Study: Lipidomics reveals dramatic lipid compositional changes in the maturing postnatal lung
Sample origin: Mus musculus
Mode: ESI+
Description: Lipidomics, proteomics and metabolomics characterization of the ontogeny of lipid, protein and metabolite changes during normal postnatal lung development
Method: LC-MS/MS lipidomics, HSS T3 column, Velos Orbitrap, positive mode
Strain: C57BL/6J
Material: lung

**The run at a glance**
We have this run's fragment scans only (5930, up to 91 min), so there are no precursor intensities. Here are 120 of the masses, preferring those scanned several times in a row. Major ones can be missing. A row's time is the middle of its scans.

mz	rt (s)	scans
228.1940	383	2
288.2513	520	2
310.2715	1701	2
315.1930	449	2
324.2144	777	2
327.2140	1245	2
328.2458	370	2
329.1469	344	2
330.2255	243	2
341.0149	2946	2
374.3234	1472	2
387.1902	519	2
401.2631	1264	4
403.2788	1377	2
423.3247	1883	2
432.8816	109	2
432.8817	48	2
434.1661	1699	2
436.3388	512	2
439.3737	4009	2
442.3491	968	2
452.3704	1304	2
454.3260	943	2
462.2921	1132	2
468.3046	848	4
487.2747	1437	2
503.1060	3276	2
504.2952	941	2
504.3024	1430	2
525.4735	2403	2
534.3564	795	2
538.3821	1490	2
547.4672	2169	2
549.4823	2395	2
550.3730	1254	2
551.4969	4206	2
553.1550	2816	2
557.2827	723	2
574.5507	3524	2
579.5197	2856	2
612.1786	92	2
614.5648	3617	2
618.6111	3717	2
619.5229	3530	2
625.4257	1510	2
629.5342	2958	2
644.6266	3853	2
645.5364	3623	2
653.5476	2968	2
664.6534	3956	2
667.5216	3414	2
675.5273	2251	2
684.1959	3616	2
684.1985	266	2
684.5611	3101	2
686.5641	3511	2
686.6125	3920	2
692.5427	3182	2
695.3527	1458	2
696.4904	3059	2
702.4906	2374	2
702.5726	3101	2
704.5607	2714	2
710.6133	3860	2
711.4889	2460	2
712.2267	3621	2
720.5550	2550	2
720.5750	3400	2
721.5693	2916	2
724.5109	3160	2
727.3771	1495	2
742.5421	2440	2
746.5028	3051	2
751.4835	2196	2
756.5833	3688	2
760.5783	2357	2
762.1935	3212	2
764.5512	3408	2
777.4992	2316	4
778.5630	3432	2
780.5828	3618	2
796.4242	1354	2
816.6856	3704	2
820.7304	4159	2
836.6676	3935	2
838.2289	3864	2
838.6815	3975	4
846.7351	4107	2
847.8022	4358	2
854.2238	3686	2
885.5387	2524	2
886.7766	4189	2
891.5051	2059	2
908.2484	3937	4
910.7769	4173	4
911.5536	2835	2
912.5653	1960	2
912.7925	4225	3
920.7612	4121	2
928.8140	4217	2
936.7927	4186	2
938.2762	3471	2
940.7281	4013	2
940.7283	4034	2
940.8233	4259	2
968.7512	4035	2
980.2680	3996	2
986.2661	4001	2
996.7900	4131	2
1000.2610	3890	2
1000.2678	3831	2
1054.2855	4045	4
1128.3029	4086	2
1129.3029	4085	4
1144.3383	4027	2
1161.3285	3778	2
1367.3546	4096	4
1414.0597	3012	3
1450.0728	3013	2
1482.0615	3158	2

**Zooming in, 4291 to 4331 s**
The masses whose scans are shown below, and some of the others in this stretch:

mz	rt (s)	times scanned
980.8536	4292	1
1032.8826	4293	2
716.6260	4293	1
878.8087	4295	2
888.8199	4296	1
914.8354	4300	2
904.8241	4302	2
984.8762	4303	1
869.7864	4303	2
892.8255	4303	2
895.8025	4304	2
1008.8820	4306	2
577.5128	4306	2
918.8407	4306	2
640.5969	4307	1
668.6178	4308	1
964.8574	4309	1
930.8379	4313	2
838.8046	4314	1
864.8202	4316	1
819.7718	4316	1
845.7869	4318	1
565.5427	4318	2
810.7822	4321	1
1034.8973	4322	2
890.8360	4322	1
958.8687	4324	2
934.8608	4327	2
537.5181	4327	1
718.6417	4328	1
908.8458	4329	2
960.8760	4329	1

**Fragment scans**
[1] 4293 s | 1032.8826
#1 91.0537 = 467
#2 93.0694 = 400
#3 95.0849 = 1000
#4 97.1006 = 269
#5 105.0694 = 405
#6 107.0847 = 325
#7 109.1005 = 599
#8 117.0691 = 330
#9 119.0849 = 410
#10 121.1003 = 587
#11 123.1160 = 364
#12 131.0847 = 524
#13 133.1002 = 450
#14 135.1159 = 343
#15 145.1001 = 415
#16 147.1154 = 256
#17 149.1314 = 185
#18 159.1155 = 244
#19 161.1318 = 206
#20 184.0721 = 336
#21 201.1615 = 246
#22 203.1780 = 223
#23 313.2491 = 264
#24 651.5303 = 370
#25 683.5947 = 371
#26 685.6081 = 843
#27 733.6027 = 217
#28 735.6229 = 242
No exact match. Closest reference: TG 58:8 ([M+NH4]+ 948.8015), shifted by +84.0939 (+C6H12). Formula C67H114O6, [M+NH4]+. Suggests C6H12 more (longer chain). Treat the relationship as a lead only.
Peaks: 91.0537 C7H7+; 93.0694 C7H9+; 95.0849 C7H11+; 97.1006 C7H13+; 105.0694 C8H9+; 107.0847 C8H11+; 109.1005 C8H13+; 117.0691 C9H9+; 119.0849 C9H11+; 121.1003 C9H13+; 123.1160 C9H15+; 131.0847 C10H11+; 133.1002 C10H13+; 135.1159 C10H15+; 145.1001 C11H13+; 147.1154 C11H15+; 149.1314 C11H17+; 159.1155 C12H15+; 161.1318 C12H17+; 201.1615 C15H21+; 203.1780 C15H23+; 313.2491 C22H33O+; 735.6229 C49H83O4+

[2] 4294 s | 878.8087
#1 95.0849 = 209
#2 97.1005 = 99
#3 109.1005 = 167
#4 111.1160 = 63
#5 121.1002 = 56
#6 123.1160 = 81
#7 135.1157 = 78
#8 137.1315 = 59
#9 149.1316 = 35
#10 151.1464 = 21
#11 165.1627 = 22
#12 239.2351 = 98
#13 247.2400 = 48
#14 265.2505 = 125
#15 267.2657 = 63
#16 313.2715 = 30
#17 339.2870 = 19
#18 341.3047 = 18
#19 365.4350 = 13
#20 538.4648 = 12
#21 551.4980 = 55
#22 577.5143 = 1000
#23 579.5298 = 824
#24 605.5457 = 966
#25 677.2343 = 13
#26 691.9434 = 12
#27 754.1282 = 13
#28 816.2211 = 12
Level 3: TG 52:1 | C55H104O6 | [M+NH4]+. Sum composition; the individual chains are not resolved.
Peaks: 95.0849 C7H11+; 97.1005 C7H13+; 109.1005 C8H13+; 111.1160 C8H15+; 121.1002 C9H13+; 123.1160 C9H15+; 135.1157 C10H15+; 137.1315 C10H17+; 239.2351 C16H31O+; 247.2400 C18H31+; 265.2505 C18H33O+; 267.2657 C18H35O+; 551.4980 C35H67O4+; 577.5143 C37H69O4+; 579.5298 C37H71O4+; 605.5457 C39H73O4+

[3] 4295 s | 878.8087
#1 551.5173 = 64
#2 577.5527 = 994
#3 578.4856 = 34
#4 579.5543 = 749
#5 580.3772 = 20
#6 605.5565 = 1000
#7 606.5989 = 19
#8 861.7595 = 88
Tentative composition C55H108NO6+. Likely class: Glycerolipids.
Peaks: 577.5527 C38H73O3+

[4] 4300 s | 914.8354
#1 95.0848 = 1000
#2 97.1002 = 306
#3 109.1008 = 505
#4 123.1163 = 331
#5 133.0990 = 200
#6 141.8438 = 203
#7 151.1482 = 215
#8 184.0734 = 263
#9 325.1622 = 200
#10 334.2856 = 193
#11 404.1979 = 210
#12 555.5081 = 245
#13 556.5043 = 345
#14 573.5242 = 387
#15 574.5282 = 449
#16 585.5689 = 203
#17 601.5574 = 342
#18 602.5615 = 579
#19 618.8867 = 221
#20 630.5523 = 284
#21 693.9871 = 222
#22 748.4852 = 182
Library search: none. Formula: undetermined. Fragments with one fitting formula: 123.1163 C9H15+, 109.1008 C8H13+, 97.1002 C7H13+, 95.0848 C7H11+.

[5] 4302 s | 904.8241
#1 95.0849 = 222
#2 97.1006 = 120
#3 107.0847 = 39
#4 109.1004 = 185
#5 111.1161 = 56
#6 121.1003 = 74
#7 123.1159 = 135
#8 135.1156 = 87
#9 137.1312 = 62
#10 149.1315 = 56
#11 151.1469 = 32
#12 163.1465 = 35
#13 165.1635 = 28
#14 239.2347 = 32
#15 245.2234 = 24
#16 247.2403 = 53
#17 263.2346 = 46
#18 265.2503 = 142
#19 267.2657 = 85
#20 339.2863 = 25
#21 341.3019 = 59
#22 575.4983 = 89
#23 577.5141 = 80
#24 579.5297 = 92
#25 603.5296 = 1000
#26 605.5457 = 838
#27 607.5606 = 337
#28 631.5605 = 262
[M+NH4]+ of TG 54:2, C57H106O6 (rule-based lipid annotation).
Peaks: 95.0849 C7H11+; 97.1006 C7H13+; 109.1004 C8H13+; 111.1161 C8H15+; 121.1003 C9H13+; 123.1159 C9H15+; 135.1156 C10H15+; 137.1312 C10H17+; 149.1315 C11H17+; 247.2403 C18H31+; 263.2346 C18H31O+; 265.2503 C18H33O+; 267.2657 C18H35O+; 341.3019 C21H41O3+; 575.4983 C37H67O4+; 577.5141 C37H69O4+; 579.5297 C37H71O4+; 603.5296 C39H71O4+; 605.5457 C39H73O4+; 607.5606 C39H75O4+; 631.5605 C41H75O4+

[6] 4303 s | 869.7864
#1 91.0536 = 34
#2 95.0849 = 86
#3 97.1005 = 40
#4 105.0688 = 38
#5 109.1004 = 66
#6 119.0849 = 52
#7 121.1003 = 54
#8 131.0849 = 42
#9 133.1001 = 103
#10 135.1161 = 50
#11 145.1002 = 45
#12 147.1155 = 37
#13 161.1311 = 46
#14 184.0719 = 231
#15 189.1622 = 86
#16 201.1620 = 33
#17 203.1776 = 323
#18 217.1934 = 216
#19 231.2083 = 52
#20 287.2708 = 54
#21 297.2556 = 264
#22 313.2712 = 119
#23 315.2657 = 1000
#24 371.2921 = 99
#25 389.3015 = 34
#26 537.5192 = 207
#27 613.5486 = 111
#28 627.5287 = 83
Likely formula C57H104O5 ([M+H]+, ion C57H105O5+). Likely class: Glycerolipids.
Peaks: 95.0849 C7H11+; 109.1004 C8H13+; 119.0849 C9H11+; 121.1003 C9H13+; 131.0849 C10H11+; 133.1001 C10H13+; 135.1161 C10H15+; 145.1002 C11H13+; 161.1311 C12H17+; 189.1622 C14H21+; 203.1776 C15H23+; 217.1934 C16H25+; 231.2083 C17H27+; 287.2708 C21H35+; 297.2556 C22H33+; 313.2712 C19H37O3+; 315.2657 C22H35O+; 371.2921 C25H39O2+; 537.5192 C35H69O3+; 613.5486 C41H73O3+; 627.5287 C41H71O4+

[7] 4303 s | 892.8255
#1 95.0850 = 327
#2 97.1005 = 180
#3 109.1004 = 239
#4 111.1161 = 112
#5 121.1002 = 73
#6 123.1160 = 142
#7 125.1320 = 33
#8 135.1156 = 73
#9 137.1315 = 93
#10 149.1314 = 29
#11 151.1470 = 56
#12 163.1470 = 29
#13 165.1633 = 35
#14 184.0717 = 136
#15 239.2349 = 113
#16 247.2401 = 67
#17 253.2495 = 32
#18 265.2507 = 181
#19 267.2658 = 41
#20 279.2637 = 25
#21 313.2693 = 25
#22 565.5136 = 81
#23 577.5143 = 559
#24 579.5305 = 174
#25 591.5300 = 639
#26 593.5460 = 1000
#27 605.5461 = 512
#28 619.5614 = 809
[M+NH4]+ of TG 53:1, C56H106O6 (rule-based lipid annotation).
Peaks: 95.0850 C7H11+; 97.1005 C7H13+; 109.1004 C8H13+; 111.1161 C8H15+; 121.1002 C9H13+; 123.1160 C9H15+; 135.1156 C10H15+; 137.1315 C10H17+; 151.1470 C11H19+; 239.2349 C16H31O+; 247.2401 C18H31+; 265.2507 C18H33O+; 267.2658 C18H35O+; 565.5136 C36H69O4+; 577.5143 C37H69O4+; 579.5305 C37H71O4+; 591.5300 C38H71O4+; 593.5460 C38H73O4+; 605.5461 C39H73O4+; 619.5614 C40H75O4+

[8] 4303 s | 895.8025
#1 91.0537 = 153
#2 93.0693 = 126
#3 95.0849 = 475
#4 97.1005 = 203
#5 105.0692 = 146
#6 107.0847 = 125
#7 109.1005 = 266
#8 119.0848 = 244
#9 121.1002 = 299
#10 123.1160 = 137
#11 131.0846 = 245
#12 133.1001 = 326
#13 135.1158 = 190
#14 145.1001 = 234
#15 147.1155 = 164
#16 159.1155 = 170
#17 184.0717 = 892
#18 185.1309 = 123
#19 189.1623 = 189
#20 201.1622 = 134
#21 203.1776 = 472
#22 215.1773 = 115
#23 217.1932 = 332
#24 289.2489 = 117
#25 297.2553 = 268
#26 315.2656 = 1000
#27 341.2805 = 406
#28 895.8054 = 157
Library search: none. Formula: undetermined. Fragments with one fitting formula: 159.1155 C12H15+, 147.1155 C11H15+, 145.1001 C11H13+, 135.1158 C10H15+, 133.1001 C10H13+, 131.0846 C10H11+, 123.1160 C9H15+, 121.1002 C9H13+, 119.0848 C9H11+, 109.1005 C8H13+, 107.0847 C8H11+, 105.0692 C8H9+, 97.1005 C7H13+, 95.0849 C7H11+, 93.0693 C7H9+, 91.0537 C7H7+. Commonly read as 91.0537 (benzyl or tropylium), though other structures fit.

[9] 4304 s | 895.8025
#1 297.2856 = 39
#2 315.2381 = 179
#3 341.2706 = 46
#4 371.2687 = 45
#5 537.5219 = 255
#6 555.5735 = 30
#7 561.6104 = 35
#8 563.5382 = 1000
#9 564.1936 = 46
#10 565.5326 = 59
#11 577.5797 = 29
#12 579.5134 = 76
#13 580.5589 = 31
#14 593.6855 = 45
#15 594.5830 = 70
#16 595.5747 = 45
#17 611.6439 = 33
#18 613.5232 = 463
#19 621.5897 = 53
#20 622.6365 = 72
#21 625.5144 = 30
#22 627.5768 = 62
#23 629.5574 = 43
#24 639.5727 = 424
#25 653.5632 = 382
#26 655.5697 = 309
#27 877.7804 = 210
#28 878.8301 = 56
Tentative composition C59H107O5+.

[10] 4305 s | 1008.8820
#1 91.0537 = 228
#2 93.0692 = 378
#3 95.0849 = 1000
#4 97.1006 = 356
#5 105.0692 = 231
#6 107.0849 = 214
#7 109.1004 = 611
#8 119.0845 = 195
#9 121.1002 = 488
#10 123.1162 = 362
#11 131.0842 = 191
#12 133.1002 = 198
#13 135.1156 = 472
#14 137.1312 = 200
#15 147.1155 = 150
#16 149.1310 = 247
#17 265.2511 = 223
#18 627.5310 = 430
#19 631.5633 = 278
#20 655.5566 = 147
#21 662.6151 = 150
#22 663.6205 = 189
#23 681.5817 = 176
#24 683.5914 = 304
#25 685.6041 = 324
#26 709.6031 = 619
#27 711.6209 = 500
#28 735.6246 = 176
[M+NH4]+ of TG 62:6, C65H114O6 (rule-based lipid annotation). Only the total of carbons and double bonds is known.
Peaks: 91.0537 C7H7+; 93.0692 C7H9+; 95.0849 C7H11+; 97.1006 C7H13+; 105.0692 C8H9+; 107.0849 C8H11+; 109.1004 C8H13+; 119.0845 C9H11+; 121.1002 C9H13+; 123.1162 C9H15+; 131.0842 C10H11+; 133.1002 C10H13+; 135.1156 C10H15+; 137.1312 C10H17+; 147.1155 C11H15+; 149.1310 C11H17+; 265.2511 C18H33O+; 627.5310 C41H71O4+; 631.5633 C41H75O4+; 683.5914 C45H79O4+; 711.6209 C47H83O4+; 735.6246 C49H83O4+

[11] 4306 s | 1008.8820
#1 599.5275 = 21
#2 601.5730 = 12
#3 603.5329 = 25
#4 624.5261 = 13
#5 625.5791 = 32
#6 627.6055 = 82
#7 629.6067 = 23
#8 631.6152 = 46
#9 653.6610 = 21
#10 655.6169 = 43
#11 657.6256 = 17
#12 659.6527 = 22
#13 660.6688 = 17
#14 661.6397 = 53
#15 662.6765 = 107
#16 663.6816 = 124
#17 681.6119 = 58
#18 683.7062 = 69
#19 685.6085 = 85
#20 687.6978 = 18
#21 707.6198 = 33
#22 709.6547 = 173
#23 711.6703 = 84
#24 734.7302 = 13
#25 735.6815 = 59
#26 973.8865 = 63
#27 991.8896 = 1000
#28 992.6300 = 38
Composition C65H118NO6+; not identified further. Likely class: Glycerolipids. A better scan would help confirm this.
Peaks: 627.6055 C43H79O2+; 631.6152 C46H79+; 655.6169 C41H83O5+; 662.6765 C44H88NO2+; 681.6119 C46H81O3+; 685.6085 C45H81O4+; 735.6815 C47H91O5+; 991.8896 C65H117NO5+•

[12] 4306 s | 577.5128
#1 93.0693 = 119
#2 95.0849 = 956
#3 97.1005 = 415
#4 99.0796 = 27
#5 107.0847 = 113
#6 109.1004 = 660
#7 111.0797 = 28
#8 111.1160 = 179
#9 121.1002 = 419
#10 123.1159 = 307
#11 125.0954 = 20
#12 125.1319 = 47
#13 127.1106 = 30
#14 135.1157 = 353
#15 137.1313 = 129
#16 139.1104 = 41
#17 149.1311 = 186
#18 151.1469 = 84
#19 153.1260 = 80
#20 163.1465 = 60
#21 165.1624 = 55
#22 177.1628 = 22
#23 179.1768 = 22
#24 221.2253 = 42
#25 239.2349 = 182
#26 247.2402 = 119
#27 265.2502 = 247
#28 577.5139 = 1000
Likely formula C37H70O5 ([M+H-H2O]+, ion C37H69O4+). Likely class: Glycerolipids.
Peaks: 93.0693 C7H9+; 95.0849 C7H11+; 97.1005 C7H13+; 107.0847 C8H11+; 109.1004 C8H13+; 111.1160 C8H15+; 121.1002 C9H13+; 123.1159 C9H15+; 125.1319 C9H17+; 135.1157 C10H15+; 137.1313 C10H17+; 139.1104 C9H15O+; 149.1311 C11H17+; 151.1469 C11H19+; 153.1260 C10H17O+; 163.1465 C12H19+; 165.1624 C12H21+; 221.2253 C16H29+; 239.2349 C16H31O+; 247.2402 C18H31+; 265.2502 C18H33O+; 577.5139 precursor

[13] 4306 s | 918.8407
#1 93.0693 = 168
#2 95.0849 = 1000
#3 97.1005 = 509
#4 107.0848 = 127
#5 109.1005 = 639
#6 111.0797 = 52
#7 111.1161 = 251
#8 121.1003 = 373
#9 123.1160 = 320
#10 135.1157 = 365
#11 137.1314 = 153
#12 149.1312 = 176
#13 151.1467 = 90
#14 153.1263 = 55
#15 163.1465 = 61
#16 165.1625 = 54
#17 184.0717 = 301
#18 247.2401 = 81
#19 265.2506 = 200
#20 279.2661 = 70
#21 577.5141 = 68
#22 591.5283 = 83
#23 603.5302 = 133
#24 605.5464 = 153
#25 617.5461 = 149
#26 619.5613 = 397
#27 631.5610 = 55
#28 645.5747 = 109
[M+NH4]+ of TG 55:2, C58H108O6 (rule-based lipid annotation).
Peaks: 93.0693 C7H9+; 95.0849 C7H11+; 97.1005 C7H13+; 107.0848 C8H11+; 109.1005 C8H13+; 111.0797 C7H11O+; 111.1161 C8H15+; 121.1003 C9H13+; 123.1160 C9H15+; 135.1157 C10H15+; 137.1314 C10H17+; 149.1312 C11H17+; 151.1467 C11H19+; 153.1263 C10H17O+; 163.1465 C12H19+; 165.1625 C12H21+; 247.2401 C18H31+; 265.2506 C18H33O+; 279.2661 C19H35O+; 577.5141 C37H69O4+; 591.5283 C38H71O4+; 603.5302 C39H71O4+; 605.5464 C39H73O4+; 617.5461 C40H73O4+; 619.5613 C40H75O4+; 631.5610 C41H75O4+; 645.5747 C42H77O4+

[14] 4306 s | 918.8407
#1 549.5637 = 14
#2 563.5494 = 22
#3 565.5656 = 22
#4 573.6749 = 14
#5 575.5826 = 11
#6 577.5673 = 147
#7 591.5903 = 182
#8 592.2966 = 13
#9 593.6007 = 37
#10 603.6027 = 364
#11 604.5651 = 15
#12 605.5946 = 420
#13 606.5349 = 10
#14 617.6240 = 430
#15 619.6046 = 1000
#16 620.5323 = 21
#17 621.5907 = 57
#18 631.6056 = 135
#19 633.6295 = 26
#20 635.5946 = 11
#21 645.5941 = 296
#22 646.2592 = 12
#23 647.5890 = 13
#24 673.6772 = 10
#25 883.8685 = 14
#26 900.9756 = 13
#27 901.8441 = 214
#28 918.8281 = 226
Composition C58H112NO6+; not identified further. A better scan would help confirm this.

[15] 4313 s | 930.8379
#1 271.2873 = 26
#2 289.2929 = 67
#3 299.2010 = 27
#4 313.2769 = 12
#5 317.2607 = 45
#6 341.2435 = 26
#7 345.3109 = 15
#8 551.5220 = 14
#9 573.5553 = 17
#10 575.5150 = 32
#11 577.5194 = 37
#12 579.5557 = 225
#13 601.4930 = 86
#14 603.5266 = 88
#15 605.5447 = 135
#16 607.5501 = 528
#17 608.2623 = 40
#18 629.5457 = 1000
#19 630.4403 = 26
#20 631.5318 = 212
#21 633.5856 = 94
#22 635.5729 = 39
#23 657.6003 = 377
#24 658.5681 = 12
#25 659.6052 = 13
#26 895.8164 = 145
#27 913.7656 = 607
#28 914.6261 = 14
Tentative composition C59H112NO6+. Likely class: Glycerolipids.
Peaks: 605.5447 C39H73O4+; 629.5457 C41H73O4+; 657.6003 C40H81O6+

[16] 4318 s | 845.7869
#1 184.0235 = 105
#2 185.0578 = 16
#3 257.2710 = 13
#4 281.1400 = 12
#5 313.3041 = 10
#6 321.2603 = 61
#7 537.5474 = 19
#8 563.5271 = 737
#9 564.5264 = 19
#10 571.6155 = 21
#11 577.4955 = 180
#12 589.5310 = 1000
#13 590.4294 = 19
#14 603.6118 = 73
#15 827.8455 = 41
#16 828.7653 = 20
Tentative composition C55H105O5+. This ion alone may not settle the call. Much of the strong signal is not assigned to this ion.

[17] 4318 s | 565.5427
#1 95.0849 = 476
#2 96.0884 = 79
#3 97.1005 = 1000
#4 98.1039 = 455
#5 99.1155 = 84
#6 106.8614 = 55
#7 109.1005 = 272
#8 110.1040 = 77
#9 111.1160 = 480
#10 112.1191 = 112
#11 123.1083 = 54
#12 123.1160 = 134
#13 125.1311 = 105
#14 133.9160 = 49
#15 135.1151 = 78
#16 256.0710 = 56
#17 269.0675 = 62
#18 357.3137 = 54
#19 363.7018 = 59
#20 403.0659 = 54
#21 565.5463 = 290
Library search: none. Formula candidates: C39H69N2+ 0.10. Fragments with one fitting formula: 125.1311 C9H17+, 123.1160 C9H15+, 111.1160 C8H15+, 109.1005 C8H13+, 99.1155 C7H15+, 97.1005 C7H13+, 95.0849 C7H11+.

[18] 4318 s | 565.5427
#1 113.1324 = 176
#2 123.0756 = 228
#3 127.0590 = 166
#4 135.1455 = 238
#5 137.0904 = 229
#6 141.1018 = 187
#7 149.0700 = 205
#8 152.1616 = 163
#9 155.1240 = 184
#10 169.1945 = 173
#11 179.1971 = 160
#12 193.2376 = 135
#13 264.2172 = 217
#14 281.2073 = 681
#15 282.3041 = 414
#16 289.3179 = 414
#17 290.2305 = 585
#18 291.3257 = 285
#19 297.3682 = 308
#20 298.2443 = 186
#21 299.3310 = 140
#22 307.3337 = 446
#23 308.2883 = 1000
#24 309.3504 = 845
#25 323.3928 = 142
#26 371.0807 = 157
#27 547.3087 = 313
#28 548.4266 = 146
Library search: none. Formula: undetermined. Fragments with one fitting formula: 169.1945 C12H25+, 141.1018 C7H13N2O+, 113.1324 C8H17+.

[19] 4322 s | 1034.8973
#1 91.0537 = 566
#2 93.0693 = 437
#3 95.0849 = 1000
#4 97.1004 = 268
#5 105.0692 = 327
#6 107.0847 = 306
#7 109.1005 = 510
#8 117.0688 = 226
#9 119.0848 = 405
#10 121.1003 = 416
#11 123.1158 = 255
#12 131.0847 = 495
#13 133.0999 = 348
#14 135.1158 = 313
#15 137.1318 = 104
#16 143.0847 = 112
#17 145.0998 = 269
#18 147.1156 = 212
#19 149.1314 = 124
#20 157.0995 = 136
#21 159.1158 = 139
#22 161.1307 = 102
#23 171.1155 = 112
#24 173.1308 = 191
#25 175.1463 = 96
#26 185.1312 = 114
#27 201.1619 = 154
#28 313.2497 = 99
Tentative composition C67H120NO6+.
Peaks: 91.0537 C7H7+; 93.0693 C7H9+; 95.0849 C7H11+; 97.1004 C7H13+; 105.0692 C8H9+; 107.0847 C8H11+; 109.1005 C8H13+; 117.0688 C9H9+; 119.0848 C9H11+; 121.1003 C9H13+; 123.1158 C9H15+; 131.0847 C10H11+; 133.0999 C10H13+; 135.1158 C10H15+; 137.1318 C10H17+; 143.0847 C11H11+; 145.0998 C11H13+; 147.1156 C11H15+; 149.1314 C11H17+; 157.0995 C12H13+; 159.1158 C12H15+; 161.1307 C12H17+; 171.1155 C13H15+; 173.1308 C13H17+; 175.1463 C13H19+; 185.1312 C14H17+; 201.1619 C15H21+; 313.2497 C22H33O+

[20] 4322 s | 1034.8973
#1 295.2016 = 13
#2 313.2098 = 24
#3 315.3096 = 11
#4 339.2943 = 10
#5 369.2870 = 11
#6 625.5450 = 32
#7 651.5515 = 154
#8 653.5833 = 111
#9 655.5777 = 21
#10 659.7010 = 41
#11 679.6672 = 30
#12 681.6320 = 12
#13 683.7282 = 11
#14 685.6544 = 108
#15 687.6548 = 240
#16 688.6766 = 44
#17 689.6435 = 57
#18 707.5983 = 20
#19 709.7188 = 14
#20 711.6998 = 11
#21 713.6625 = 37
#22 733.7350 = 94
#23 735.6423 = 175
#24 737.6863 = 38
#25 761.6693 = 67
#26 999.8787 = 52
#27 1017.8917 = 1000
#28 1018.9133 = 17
Composition C67H120NO6+; not identified further. A better scan would help confirm this.

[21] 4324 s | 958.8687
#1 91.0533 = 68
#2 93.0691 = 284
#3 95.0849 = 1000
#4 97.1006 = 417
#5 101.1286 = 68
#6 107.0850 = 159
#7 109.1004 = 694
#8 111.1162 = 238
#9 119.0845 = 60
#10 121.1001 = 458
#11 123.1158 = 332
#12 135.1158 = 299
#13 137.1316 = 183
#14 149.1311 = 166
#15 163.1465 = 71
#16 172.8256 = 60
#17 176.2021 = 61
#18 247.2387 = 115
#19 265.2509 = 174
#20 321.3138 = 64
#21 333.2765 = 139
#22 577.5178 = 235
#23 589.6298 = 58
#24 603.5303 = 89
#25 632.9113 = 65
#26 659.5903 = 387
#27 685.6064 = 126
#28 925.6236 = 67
Lipid: TG 58:3 (C61H112O6, [M+NH4]+).
Peaks: 91.0533 C7H7+; 93.0691 C7H9+; 95.0849 C7H11+; 97.1006 C7H13+; 107.0850 C8H11+; 109.1004 C8H13+; 111.1162 C8H15+; 119.0845 C9H11+; 121.1001 C9H13+; 123.1158 C9H15+; 135.1158 C10H15+; 137.1316 C10H17+; 149.1311 C11H17+; 163.1465 C12H19+; 265.2509 C18H33O+; 321.3138 C22H41O+; 333.2765 C22H37O2+; 577.5178 C37H69O4+; 603.5303 C39H71O4+; 659.5903 C43H79O4+; 685.6064 C45H81O4+

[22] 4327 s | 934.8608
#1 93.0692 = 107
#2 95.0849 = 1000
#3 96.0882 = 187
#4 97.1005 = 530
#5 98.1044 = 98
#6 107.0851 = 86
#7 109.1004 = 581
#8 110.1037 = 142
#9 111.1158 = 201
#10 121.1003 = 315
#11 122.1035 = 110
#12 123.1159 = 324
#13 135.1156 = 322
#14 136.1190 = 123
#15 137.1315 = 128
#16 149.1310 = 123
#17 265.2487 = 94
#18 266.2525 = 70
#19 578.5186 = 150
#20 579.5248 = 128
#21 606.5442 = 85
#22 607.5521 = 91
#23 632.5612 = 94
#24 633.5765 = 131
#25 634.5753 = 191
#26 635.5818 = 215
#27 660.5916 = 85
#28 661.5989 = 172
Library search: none. Formula: undetermined. Fragments with one fitting formula: 149.1310 C11H17+, 137.1315 C10H17+, 135.1156 C10H15+, 123.1159 C9H15+, 121.1003 C9H13+, 111.1158 C8H15+, 109.1004 C8H13+, 107.0851 C8H11+, 97.1005 C7H13+, 95.0849 C7H11+, 93.0692 C7H9+.

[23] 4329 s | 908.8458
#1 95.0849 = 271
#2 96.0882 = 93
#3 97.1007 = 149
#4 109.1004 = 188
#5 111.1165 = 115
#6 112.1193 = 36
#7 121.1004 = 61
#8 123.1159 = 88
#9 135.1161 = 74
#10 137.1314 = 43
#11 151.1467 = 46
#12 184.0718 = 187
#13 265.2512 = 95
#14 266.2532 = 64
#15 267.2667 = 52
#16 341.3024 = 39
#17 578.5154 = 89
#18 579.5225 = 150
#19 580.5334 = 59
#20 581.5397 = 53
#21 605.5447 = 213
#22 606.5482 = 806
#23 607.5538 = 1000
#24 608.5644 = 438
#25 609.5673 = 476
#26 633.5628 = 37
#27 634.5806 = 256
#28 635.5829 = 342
Tentative composition C57H112NO6+. The selected precursor is its M+2 isotope peak.

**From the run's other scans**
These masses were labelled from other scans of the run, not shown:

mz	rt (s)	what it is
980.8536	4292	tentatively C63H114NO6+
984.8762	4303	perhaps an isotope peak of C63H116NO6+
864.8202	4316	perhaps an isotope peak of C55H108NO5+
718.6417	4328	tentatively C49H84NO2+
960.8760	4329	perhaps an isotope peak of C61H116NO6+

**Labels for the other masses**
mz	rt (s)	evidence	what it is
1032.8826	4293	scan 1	probably C67H114O6 [M+NH4]+
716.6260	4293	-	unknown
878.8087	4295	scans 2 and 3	TG 52:1, C55H104O6 [M+NH4]+
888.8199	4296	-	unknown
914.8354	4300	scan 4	unknown
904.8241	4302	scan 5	TG 54:2, C57H106O6 [M+NH4]+
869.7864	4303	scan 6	probably C57H104O5 [M+H]+
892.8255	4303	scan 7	TG 53:1, C56H106O6 [M+NH4]+
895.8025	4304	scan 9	tentatively C59H107O5+
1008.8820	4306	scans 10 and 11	TG 62:6, C65H114O6 [M+NH4]+
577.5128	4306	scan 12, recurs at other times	probably C37H70O5 [M+H-H2O]+ (perhaps background, or a peak's tail)
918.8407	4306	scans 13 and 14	TG 55:2, C58H108O6 [M+NH4]+
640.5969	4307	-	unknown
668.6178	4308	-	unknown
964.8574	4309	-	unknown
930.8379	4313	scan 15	tentatively C59H112NO6+
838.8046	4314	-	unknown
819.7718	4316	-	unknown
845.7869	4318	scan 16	tentatively C55H105O5+ (the spectrum may be mixed)
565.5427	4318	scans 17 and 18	unknown
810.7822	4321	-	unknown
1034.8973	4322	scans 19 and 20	tentatively C67H120NO6+
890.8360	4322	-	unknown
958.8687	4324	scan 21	TG 58:3, C61H112O6 [M+NH4]+
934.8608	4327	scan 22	unknown
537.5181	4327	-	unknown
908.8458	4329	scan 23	perhaps an isotope peak of C57H112NO6+